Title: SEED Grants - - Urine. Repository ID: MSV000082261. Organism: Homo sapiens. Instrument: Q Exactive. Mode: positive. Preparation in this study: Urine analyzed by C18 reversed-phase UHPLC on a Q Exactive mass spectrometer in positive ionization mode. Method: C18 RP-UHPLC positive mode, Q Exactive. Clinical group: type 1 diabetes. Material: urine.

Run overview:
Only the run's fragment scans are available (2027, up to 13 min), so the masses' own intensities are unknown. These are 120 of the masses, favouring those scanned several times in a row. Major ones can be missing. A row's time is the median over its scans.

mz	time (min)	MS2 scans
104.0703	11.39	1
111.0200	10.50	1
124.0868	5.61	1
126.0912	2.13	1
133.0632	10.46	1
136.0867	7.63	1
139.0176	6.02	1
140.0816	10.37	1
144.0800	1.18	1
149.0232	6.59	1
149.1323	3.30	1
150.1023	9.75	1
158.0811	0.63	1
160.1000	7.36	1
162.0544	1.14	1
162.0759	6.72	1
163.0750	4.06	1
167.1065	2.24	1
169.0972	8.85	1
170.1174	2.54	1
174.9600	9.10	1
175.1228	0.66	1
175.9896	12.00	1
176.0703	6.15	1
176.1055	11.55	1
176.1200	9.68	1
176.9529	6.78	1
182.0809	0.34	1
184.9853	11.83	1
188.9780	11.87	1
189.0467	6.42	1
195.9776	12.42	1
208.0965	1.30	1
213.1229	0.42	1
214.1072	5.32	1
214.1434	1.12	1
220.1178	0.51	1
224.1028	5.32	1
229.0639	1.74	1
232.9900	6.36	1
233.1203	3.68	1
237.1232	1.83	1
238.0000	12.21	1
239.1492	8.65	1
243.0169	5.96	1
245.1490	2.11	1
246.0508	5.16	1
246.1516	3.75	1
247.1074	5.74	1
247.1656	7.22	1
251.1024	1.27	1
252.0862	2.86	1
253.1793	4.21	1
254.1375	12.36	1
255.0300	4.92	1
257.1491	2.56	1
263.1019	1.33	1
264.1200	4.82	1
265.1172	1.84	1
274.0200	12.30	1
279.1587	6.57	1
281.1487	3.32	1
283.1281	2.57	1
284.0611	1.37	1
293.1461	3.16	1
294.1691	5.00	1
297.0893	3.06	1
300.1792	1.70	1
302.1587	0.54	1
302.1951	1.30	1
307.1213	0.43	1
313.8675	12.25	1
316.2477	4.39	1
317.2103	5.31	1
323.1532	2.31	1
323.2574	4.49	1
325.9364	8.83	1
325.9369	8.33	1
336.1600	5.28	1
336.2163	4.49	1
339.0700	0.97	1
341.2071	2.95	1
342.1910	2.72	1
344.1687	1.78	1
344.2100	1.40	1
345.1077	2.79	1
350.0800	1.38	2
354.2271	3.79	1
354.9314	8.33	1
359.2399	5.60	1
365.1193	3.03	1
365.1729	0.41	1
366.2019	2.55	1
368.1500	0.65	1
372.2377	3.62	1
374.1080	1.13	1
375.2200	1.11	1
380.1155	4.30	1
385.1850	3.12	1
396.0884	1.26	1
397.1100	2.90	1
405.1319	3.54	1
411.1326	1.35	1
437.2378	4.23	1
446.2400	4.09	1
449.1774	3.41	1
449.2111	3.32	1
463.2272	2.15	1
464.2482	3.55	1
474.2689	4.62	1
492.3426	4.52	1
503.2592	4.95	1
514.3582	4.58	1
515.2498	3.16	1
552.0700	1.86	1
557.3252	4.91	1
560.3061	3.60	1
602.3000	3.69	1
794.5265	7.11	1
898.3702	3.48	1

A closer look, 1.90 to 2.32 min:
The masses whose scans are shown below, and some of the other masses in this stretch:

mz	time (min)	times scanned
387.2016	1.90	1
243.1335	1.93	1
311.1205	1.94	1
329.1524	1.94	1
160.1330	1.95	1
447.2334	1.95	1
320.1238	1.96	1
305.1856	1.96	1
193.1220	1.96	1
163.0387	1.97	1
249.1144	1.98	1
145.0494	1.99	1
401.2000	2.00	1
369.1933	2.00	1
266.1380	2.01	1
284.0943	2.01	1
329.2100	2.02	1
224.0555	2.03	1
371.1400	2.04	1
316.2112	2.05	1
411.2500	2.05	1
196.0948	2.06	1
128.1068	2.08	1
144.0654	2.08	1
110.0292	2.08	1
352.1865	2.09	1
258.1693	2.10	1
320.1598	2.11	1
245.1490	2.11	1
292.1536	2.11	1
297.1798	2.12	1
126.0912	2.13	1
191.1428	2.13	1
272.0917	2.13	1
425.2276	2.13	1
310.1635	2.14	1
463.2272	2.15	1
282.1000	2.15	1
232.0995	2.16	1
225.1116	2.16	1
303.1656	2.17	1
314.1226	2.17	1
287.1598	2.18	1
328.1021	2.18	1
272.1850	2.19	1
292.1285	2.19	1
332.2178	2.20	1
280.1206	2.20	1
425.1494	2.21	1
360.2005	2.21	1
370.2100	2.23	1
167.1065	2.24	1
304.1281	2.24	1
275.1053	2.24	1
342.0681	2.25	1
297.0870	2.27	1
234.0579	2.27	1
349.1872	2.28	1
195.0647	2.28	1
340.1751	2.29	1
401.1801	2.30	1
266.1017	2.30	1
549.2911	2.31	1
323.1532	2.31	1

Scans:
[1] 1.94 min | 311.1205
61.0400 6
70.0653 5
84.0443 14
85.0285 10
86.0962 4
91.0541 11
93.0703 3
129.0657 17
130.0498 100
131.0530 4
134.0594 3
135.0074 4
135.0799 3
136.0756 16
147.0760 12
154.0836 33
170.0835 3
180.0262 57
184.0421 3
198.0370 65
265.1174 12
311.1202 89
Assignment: Ion C12H20N2NaO6+, likely [M+Na]+ of C12H20N2O6; structure open. (p = 0.74).
Assigned peaks:
- 70.0653: C4H8N+
- 84.0443: C4H6NO+
- 85.0285: C4H5O2+
- 91.0541: C7H7+
- 129.0657: C5H9N2O2+
- 130.0498: C5H8NO3+
- 136.0756: C8H10NO+
- 147.0760: C5H11N2O3+
- 154.0836: C6H13NNaO2+
- 180.0262: C6H7NNaO4+
- 198.0370: C6H9NNaO5+
- 311.1202: C12H20N2NaO6+ (precursor)

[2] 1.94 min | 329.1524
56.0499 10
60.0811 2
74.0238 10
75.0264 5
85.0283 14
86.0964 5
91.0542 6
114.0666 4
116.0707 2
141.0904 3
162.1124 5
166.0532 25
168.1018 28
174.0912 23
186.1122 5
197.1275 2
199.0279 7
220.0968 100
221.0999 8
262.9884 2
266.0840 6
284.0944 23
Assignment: Tentative composition C15H25N2O4S+. (p = 0.77).
Assigned peaks:
- 56.0499: C3H6N+
- 74.0238: C2H4NO2+
- 85.0283: C4H5O2+
- 86.0964: C5H12N+
- 91.0542: C7H7+
- 162.1124: C7H16NO3+
- 166.0532: C5H12NO3S+
- 168.1018: C9H14NO2+
- 174.0912: C11H12NO+
- 186.1122: C9H16NO3+
- 220.0968: C12H14NO3+
- 266.0840: C13H16NO3S+
- 284.0944: C13H18NO4S+ loss of C2H7N

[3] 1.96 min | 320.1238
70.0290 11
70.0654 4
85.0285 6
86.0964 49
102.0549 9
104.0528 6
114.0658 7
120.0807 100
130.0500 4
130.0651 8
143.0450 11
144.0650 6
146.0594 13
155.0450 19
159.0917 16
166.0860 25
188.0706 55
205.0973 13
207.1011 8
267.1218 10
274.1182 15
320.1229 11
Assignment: Tentatively aspartyltryptophan, NC(CC(=O)O)C(=O)NC(Cc1c[nH]c2ccccc12)C(=O)O or a related isomer (C15H17N3O5, [M+H]+). (p = 0.51). Likely class: Carboxylic acids and derivatives.
Assigned peaks:
- 70.0290: C3H4NO+
- 70.0654: C4H8N+
- 85.0285: C4H5O2+
- 86.0964: C5H12N+
- 102.0549: C4H8NO2+
- 114.0658: C4H8N3O+
- 120.0807: C8H10N+
- 130.0651: C9H8N+
- 143.0450: C5H7N2O3+
- 144.0650: C6H10NO3+
- 146.0594: C9H8NO+
- 155.0450: C6H7N2O3+
- 159.0917: C10H11N2+
- 166.0860: C9H12NO2+
- 188.0706: C11H10NO2+
- 205.0973: C11H13N2O2+
- 207.1011: C12H15O3+
- 267.1218: C12H17N3O4+•
- 274.1182: C14H16N3O3+ loss of CH2O2
- 320.1229: C15H18N3O5+ (precursor)
Chance of each structure for C15H17N3O5 [M+H]+:
- aspartyltryptophan, NC(CC(=O)O)C(=O)NC(Cc1c[nH]c2ccccc12)C(=O)O (20%)
- none of these (80%)

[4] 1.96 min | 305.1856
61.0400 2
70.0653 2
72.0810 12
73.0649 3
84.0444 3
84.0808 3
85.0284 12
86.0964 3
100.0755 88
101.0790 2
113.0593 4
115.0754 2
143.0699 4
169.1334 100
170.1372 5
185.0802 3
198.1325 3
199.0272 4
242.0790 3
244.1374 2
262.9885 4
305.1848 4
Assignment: Tentative composition C17H25N2O3+. (p = 0.64).
Assigned peaks:
- 72.0810: C4H10N+
- 85.0284: C4H5O2+
- 100.0755: C5H10NO+
- 113.0593: C6H9O2+
- 169.1334: C9H17N2O+
- 305.1848: C17H25N2O3+ (precursor)

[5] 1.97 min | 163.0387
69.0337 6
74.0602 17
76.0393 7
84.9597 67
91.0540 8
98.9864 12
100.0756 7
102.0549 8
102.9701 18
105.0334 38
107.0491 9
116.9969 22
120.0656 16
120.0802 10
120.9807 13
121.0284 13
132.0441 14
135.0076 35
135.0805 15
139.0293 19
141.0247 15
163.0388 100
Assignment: Mass differences fit C2H4 to 135.0076, C2H2O to 121.0284, C2H6O to 116.9969. By mass alone: 107.0491 C7H7O+, 102.0549 C4H8NO2+, 100.0756 C5H10NO+, 91.0540 C7H7+, 74.0602 C3H8NO+, 69.0337 C4H5O+.

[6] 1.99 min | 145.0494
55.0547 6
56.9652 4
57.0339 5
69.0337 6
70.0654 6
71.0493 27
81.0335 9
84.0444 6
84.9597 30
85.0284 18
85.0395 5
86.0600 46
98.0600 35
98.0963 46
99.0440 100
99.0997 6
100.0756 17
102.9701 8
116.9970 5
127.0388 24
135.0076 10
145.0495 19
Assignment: The ion is C6H9O4+.

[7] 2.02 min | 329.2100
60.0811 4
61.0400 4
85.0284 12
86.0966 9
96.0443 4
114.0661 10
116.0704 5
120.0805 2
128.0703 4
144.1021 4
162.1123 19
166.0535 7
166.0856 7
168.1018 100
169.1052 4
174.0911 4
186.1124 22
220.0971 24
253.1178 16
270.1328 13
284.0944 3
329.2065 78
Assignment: By mass alone: 116.0704 C5H10NO2+, 114.0661 C4H8N3O+, 86.0966 C5H12N+, 85.0284 C4H5O2+.

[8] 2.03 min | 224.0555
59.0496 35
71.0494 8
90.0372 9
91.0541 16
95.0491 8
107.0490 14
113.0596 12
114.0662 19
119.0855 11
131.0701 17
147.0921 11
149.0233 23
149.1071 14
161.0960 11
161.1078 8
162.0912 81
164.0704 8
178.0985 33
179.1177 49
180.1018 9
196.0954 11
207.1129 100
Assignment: The ion is C10H10NO5+. This scan alone may not settle the call. Much of the strong signal is not assigned to this ion.

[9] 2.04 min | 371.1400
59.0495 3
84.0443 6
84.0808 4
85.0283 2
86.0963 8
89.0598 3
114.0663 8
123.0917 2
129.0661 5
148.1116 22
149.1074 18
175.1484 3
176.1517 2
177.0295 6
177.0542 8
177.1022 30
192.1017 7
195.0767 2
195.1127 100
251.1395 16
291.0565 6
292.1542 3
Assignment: By mass alone: 149.1074 C9H13N2+, 148.1116 C10H14N+, 86.0963 C5H12N+, 84.0443 C4H6NO+. Ranked ion formulas (unconfirmed): C20H20FN2O4+ 0.32.

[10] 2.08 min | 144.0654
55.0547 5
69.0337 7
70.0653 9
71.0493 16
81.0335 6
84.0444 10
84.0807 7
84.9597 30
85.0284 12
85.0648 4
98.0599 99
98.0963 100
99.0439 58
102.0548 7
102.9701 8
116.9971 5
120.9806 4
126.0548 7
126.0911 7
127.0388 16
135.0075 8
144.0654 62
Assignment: The ion is C6H10NO3+. (p = 0.99).
Assigned peaks:
- 55.0547: C4H7+ loss of C2H3NO3
- 69.0337: C4H5O+ loss of C2H5NO2
- 70.0653: C4H8N+ loss of C2H2O3
- 71.0493: C4H7O+ loss of C2H3NO2
- 81.0335: C5H5O+ loss of CH5NO2
- 84.0444: C4H6NO+ loss of C2H4O2
- 85.0284: C4H5O2+ loss of C2H5NO
- 85.0648: C5H9O+ loss of CHNO2
- 98.0599: C5H8NO+ loss of CH2O2
- 99.0439: C5H7O2+ loss of CH3NO
- 102.0548: C4H8NO2+ loss of C2H2O
- 126.0548: C6H8NO2+ loss of H2O
- 127.0388: C6H7O3+ loss of NH3
- 144.0654: C6H10NO3+ (precursor)

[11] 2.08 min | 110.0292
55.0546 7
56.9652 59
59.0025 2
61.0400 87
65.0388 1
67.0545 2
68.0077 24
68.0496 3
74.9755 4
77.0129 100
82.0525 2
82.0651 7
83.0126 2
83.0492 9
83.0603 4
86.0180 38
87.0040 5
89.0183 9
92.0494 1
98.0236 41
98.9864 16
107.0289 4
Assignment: Unassigned.

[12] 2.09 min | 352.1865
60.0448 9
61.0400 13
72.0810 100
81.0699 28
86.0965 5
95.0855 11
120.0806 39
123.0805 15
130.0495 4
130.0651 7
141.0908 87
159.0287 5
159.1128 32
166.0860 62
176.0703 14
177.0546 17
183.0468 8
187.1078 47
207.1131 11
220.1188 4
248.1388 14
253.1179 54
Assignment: [M+H]+ of C17H25N3O5; probably Val-Ser-Phe, CC(C)C(N)C(=O)NC(CO)C(=O)NC(Cc1ccccc1)C(=O)O or a near isomer. (p = 0.70). Likely class: Polypeptides.
Assigned peaks:
- 60.0448: C2H6NO+
- 72.0810: C4H10N+
- 81.0699: C6H9+
- 86.0965: C5H12N+
- 95.0855: C7H11+
- 120.0806: C8H10N+
- 123.0805: C8H11O+
- 130.0495: C5H8NO3+
- 130.0651: C9H8N+
- 141.0908: C8H13O2+
- 159.0287: C6H7O5+
- 159.1128: C7H15N2O2+
- 166.0860: C9H12NO2+
- 176.0703: C10H10NO2+
- 177.0546: C10H9O3+
- 187.1078: C8H15N2O3+
- 207.1131: C11H15N2O2+
- 248.1388: C13H18N3O2+
- 253.1179: C12H17N2O4+ loss of C5H9NO

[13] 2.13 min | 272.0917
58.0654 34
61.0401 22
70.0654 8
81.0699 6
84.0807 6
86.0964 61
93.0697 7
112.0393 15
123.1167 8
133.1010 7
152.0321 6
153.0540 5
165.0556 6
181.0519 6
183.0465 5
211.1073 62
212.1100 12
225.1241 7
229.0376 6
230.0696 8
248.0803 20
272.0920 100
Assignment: Ion C10H19NNaO4S+, likely [M+Na]+ of C10H19NO4S; structure open. This ion alone may not settle the call. (p = 0.85).
Assigned peaks:
- 58.0654: C3H8N+
- 70.0654: C4H8N+
- 81.0699: C6H9+
- 84.0807: C5H10N+
- 86.0964: C5H12N+
- 93.0697: C7H9+
- 112.0393: C5H6NO2+
- 123.1167: C9H15+
- 133.1010: C10H13+
- 152.0321: C5H7NNaO3+
- 153.0540: C8H9O3+
- 181.0519: C6H13O4S+ loss of C4H6NNa
- 183.0465: C9H11O2S+
- 272.0920: C10H19NNaO4S+ (precursor)

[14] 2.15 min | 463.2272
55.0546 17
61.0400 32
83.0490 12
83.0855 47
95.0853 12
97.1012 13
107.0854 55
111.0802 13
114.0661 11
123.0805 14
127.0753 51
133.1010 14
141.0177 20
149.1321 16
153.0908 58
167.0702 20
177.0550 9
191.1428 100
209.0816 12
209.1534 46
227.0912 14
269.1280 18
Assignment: By mass alone: 149.1321 C11H17+, 133.1010 C10H13+, 127.0753 C7H11O2+, 123.0805 C8H11O+, 114.0661 C4H8N3O+, 107.0854 C8H11+, 97.1012 C7H13+, 95.0853 C7H11+, 83.0855 C6H11+, 83.0490 C5H7O+, 55.0546 C4H7+. Ranked ion formulas (unconfirmed): C20H35N2O10+ 0.45.

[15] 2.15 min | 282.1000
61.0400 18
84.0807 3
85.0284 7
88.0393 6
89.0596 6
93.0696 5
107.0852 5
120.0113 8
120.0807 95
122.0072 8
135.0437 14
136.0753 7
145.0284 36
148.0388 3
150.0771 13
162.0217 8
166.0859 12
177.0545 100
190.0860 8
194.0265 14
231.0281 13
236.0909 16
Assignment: By mass alone: 120.0807 C8H10N+, 107.0852 C8H11+, 93.0696 C7H9+, 89.0596 C4H9O2+, 88.0393 C3H6NO2+, 85.0284 C4H5O2+. Often a marker: 120.0807 (phenylalanine immonium); isomers are possible. Ranked ion formulas (unconfirmed): C13H17ClN3O2+ 0.43; C10H20NO6S+ 0.26.

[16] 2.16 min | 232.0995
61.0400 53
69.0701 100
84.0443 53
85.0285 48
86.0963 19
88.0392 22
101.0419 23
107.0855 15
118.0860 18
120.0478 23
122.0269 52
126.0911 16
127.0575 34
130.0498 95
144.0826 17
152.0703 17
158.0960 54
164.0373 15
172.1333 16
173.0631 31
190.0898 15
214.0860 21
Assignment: Ion C10H18NO3S+, likely [M+H]+ of C10H17NO3S; structure open. (p = 0.71). Likely class: Carboxylic acids and derivatives. This scan alone may not settle the call.
Assigned peaks:
- 69.0701: C5H9+
- 84.0443: C4H6NO+
- 85.0285: C4H5O2+
- 86.0963: C5H12N+
- 88.0392: C3H6NO2+
- 101.0419: C5H9S+
- 107.0855: C8H11+
- 118.0860: C5H12NO2+
- 120.0478: C4H10NOS+
- 122.0269: C3H8NO2S+
- 126.0911: C7H12NO+
- 127.0575: C7H11S+
- 130.0498: C5H8NO3+
- 152.0703: C8H10NO2+
- 164.0373: C5H10NO3S+ loss of C5H8
- 172.1333: C9H18NO2+ loss of COS
- 173.0631: C8H13O2S+ loss of C2H5NO
- 190.0898: C8H16NO2S+ loss of C2H2O

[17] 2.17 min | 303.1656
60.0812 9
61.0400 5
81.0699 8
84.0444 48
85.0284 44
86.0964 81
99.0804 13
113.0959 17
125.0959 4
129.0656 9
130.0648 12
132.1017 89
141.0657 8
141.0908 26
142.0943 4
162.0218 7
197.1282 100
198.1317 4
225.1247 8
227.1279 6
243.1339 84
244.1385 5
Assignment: Tentative composition C12H23N4O5+. The call may need more than this one scan. (p = 0.59).
Assigned peaks:
- 60.0812: C3H10N+
- 81.0699: C6H9+
- 84.0444: C4H6NO+
- 85.0284: C4H5O2+
- 86.0964: C5H12N+
- 99.0804: C6H11O+
- 113.0959: C7H13O+
- 125.0959: C8H13O+
- 129.0656: C5H9N2O2+
- 130.0648: C9H8N+
- 132.1017: C6H14NO2+
- 141.0657: C6H9N2O2+
- 141.0908: C8H13O2+
- 197.1282: C10H17N2O2+
- 243.1339: C11H19N2O4+ loss of CH4N2O

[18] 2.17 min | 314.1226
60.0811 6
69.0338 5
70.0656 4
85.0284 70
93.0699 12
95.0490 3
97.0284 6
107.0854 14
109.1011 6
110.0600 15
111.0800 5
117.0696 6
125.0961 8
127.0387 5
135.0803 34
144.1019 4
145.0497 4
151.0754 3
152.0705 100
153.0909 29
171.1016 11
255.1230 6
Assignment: [M+H]+ of C14H19NO7; probably CC(=O)Nc1ccc(OC2OC(CO)C(O)C(O)C2O)cc1 or a near isomer. (p = 0.79).
Assigned peaks:
- 60.0811: C3H10N+
- 69.0338: C4H5O+
- 85.0284: C4H5O2+
- 93.0699: C7H9+
- 97.0284: C5H5O2+
- 107.0854: C8H11+
- 109.1011: C8H13+
- 110.0600: C6H8NO+
- 111.0800: C7H11O+
- 117.0696: C9H9+
- 125.0961: C8H13O+
- 127.0387: C6H7O3+
- 135.0803: C9H11O+
- 152.0705: C8H10NO2+
- 153.0909: C9H13O2+
- 171.1016: C9H15O3+
- 255.1230: C13H19O5+ loss of CHNO2

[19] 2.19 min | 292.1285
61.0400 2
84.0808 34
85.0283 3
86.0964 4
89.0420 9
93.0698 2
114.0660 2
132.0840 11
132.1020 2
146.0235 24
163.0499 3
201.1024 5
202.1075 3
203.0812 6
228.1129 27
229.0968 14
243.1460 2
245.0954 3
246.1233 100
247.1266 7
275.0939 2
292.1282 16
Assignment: Ion C14H18N3O4+, likely [M+H]+ of C14H17N3O4; structure open. (p = 0.88).
Assigned peaks:
- 84.0808: C5H10N+
- 201.1024: C12H13N2O+ loss of C2H5NO3
- 203.0812: C11H11N2O2+ loss of C3H7NO2
- 228.1129: C13H14N3O+ loss of CH2O2 + H2O
- 229.0968: C13H13N2O2+ loss of CH5NO2
- 246.1233: C13H16N3O2+ loss of CH2O2
- 292.1282: C14H18N3O4+ (precursor)

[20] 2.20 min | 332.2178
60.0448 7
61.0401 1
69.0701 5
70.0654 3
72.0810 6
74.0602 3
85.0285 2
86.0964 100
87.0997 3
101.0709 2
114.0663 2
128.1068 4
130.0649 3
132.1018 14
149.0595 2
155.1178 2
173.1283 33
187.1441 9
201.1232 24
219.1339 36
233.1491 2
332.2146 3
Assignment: Ion C15H30N3O5+, likely [M+H]+ of C15H29N3O5; structure open. (p = 0.98).
Assigned peaks:
- 60.0448: C2H6NO+
- 69.0701: C5H9+
- 72.0810: C4H10N+
- 86.0964: C5H12N+
- 128.1068: C7H14NO+
- 132.1018: C6H14NO2+
- 173.1283: C8H17N2O2+
- 187.1441: C9H19N2O2+
- 201.1232: C9H17N2O3+
- 219.1339: C9H19N2O4+
- 332.2146: C15H30N3O5+ (precursor)
Chance of each structure for C15H29N3O5 [M+H]+:
- Ile-Ser-Ile, CCC(C)C(N)C(=O)NC(CO)C(=O)NC(C(=O)O)C(C)CC (11%)
- Leu-Ser-Leu, CC(C)CC(N)C(=O)NC(CO)C(=O)NC(CC(C)C)C(=O)O (6%)
- Ile-Ser-Leu, CCC(C)C(N)C(=O)NC(CO)C(=O)NC(CC(C)C)C(=O)O (4%)
- Leu-Ser-Ile, CCC(C)C(NC(=O)C(CO)NC(=O)C(N)CC(C)C)C(=O)O (4%)
- none of these (75%)

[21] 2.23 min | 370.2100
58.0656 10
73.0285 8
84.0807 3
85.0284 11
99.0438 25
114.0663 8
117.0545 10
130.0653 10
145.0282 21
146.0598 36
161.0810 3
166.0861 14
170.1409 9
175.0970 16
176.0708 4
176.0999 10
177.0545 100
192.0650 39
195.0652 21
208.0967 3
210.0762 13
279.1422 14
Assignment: By mass alone: 130.0653 C9H8N+, 117.0545 C5H9O3+, 85.0284 C4H5O2+, 73.0285 C3H5O2+, 58.0656 C3H8N+.

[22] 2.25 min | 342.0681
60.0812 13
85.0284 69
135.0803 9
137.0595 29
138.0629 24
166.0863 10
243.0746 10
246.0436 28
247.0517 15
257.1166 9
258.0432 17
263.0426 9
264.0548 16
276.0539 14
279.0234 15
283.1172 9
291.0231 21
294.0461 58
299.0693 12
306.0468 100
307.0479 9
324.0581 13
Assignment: Probably not a sample metabolite as such: calcium adduct ion, CaC13H20NO5S+. (p = 0.55)

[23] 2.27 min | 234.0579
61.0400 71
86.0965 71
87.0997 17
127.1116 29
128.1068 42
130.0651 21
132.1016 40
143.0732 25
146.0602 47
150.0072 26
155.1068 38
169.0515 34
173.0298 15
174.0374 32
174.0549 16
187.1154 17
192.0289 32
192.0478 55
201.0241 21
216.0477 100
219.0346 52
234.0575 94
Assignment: Ion C12H12NO2S+, likely [M+H]+ of C12H11NO2S; structure open. This scan alone may not settle the call. (p = 0.84).
Assigned peaks:
- 130.0651: C9H8N+
- 143.0732: C10H9N+•
- 146.0602: C9H8NO+ loss of C3H4OS
- 169.0515: C11H7NO+•
- 173.0298: C10H7NS+•
- 174.0374: C10H8NS+ loss of C2H4O2
- 174.0549: C10H8NO2+ loss of C2H4S
- 192.0478: C10H10NOS+ loss of C2H2O
- 201.0241: C11H7NOS+•
- 216.0477: C12H10NOS+ loss of H2O
- 219.0346: C11H9NO2S+•
- 234.0575: C12H12NO2S+ (precursor)

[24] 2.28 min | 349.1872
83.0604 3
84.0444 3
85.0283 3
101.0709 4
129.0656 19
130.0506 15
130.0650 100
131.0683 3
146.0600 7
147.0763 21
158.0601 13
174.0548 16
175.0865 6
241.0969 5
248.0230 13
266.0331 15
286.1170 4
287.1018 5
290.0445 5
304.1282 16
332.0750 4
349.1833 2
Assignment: By mass alone: 147.0763 C5H11N2O3+, 130.0650 C9H8N+, 130.0506 C5H8NO3+, 129.0656 C5H9N2O2+. Often a marker: 130.0650 (indole methylene); isomers are possible.

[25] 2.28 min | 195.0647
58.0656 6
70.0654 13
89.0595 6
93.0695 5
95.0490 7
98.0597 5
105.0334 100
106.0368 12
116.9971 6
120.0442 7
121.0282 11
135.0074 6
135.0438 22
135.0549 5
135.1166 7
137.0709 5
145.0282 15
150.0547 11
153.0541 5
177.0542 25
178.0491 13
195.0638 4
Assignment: Mass differences fit H2O to 177.0542, C2H4O2 to 135.0438. By mass alone: 95.0490 C6H7O+, 93.0695 C7H9+, 89.0595 C4H9O2+, 58.0656 C3H8N+.

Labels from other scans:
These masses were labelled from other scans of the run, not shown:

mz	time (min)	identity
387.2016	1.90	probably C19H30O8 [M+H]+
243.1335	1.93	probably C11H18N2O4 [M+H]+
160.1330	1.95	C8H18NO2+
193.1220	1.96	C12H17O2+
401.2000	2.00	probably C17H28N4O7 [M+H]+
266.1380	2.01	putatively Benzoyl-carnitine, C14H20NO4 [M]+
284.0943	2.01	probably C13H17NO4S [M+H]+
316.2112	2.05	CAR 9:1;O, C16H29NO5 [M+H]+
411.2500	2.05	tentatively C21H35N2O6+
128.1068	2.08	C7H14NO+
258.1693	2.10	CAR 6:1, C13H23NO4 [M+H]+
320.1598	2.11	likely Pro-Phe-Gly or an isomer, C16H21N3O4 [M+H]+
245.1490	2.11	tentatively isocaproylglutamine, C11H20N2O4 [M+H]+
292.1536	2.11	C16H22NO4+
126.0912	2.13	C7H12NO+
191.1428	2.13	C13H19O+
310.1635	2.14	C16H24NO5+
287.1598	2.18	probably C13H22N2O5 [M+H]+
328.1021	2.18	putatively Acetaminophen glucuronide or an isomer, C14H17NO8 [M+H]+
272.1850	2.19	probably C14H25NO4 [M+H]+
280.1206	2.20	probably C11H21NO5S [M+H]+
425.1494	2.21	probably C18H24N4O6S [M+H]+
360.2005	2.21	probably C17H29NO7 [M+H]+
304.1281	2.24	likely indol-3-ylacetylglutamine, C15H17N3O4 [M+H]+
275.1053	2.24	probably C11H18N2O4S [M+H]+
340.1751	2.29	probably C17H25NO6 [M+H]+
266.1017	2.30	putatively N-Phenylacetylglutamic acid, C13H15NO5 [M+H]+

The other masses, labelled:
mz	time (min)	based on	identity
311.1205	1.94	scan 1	probably C12H20N2O6 [M+Na]+
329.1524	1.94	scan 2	tentatively C15H25N2O4S+
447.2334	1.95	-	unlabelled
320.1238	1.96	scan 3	tentatively aspartyltryptophan or an isomer, C15H17N3O5 [M+H]+
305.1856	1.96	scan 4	tentatively C17H25N2O3+
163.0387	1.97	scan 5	unlabelled
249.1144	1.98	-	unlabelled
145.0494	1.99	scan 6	probably C6H9O4+
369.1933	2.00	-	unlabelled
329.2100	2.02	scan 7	unlabelled
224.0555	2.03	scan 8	probably C10H10NO5+ (the spectrum may be mixed)
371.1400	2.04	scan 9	unlabelled
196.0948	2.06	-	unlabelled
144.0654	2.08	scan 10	C6H10NO3+
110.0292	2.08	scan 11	unlabelled
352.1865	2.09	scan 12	likely Val-Ser-Phe or an isomer, C17H25N3O5 [M+H]+
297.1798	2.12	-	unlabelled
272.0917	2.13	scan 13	probably C10H19NO4S [M+Na]+
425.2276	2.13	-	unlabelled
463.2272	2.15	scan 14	unlabelled
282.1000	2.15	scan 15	unlabelled
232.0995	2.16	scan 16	probably C10H17NO3S [M+H]+
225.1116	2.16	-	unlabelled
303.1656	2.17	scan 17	tentatively C12H23N4O5+
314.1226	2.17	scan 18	likely CC(=O)Nc1ccc(OC2OC(CO)C(O)C(O)C2O)cc1 or an isomer, C14H19NO7 [M+H]+
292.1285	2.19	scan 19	probably C14H17N3O4 [M+H]+
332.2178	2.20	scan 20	probably C15H29N3O5 [M+H]+
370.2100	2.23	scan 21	unlabelled
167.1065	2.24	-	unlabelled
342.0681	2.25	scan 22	probably a calcium adduct ion
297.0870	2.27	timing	probably [M+Na]+ of the molecule that gives 275.1053 (C11H18N2O4S)
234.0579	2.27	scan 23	probably C12H11NO2S [M+H]+
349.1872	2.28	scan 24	unlabelled
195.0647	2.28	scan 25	unlabelled
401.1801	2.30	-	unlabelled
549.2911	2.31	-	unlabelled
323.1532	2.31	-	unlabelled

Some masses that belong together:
- At 2.24 min, 2 masses probably come from one molecule, C11H18N2O4S: 275.1053 [M+H]+ and 297.0870 [M+Na]+.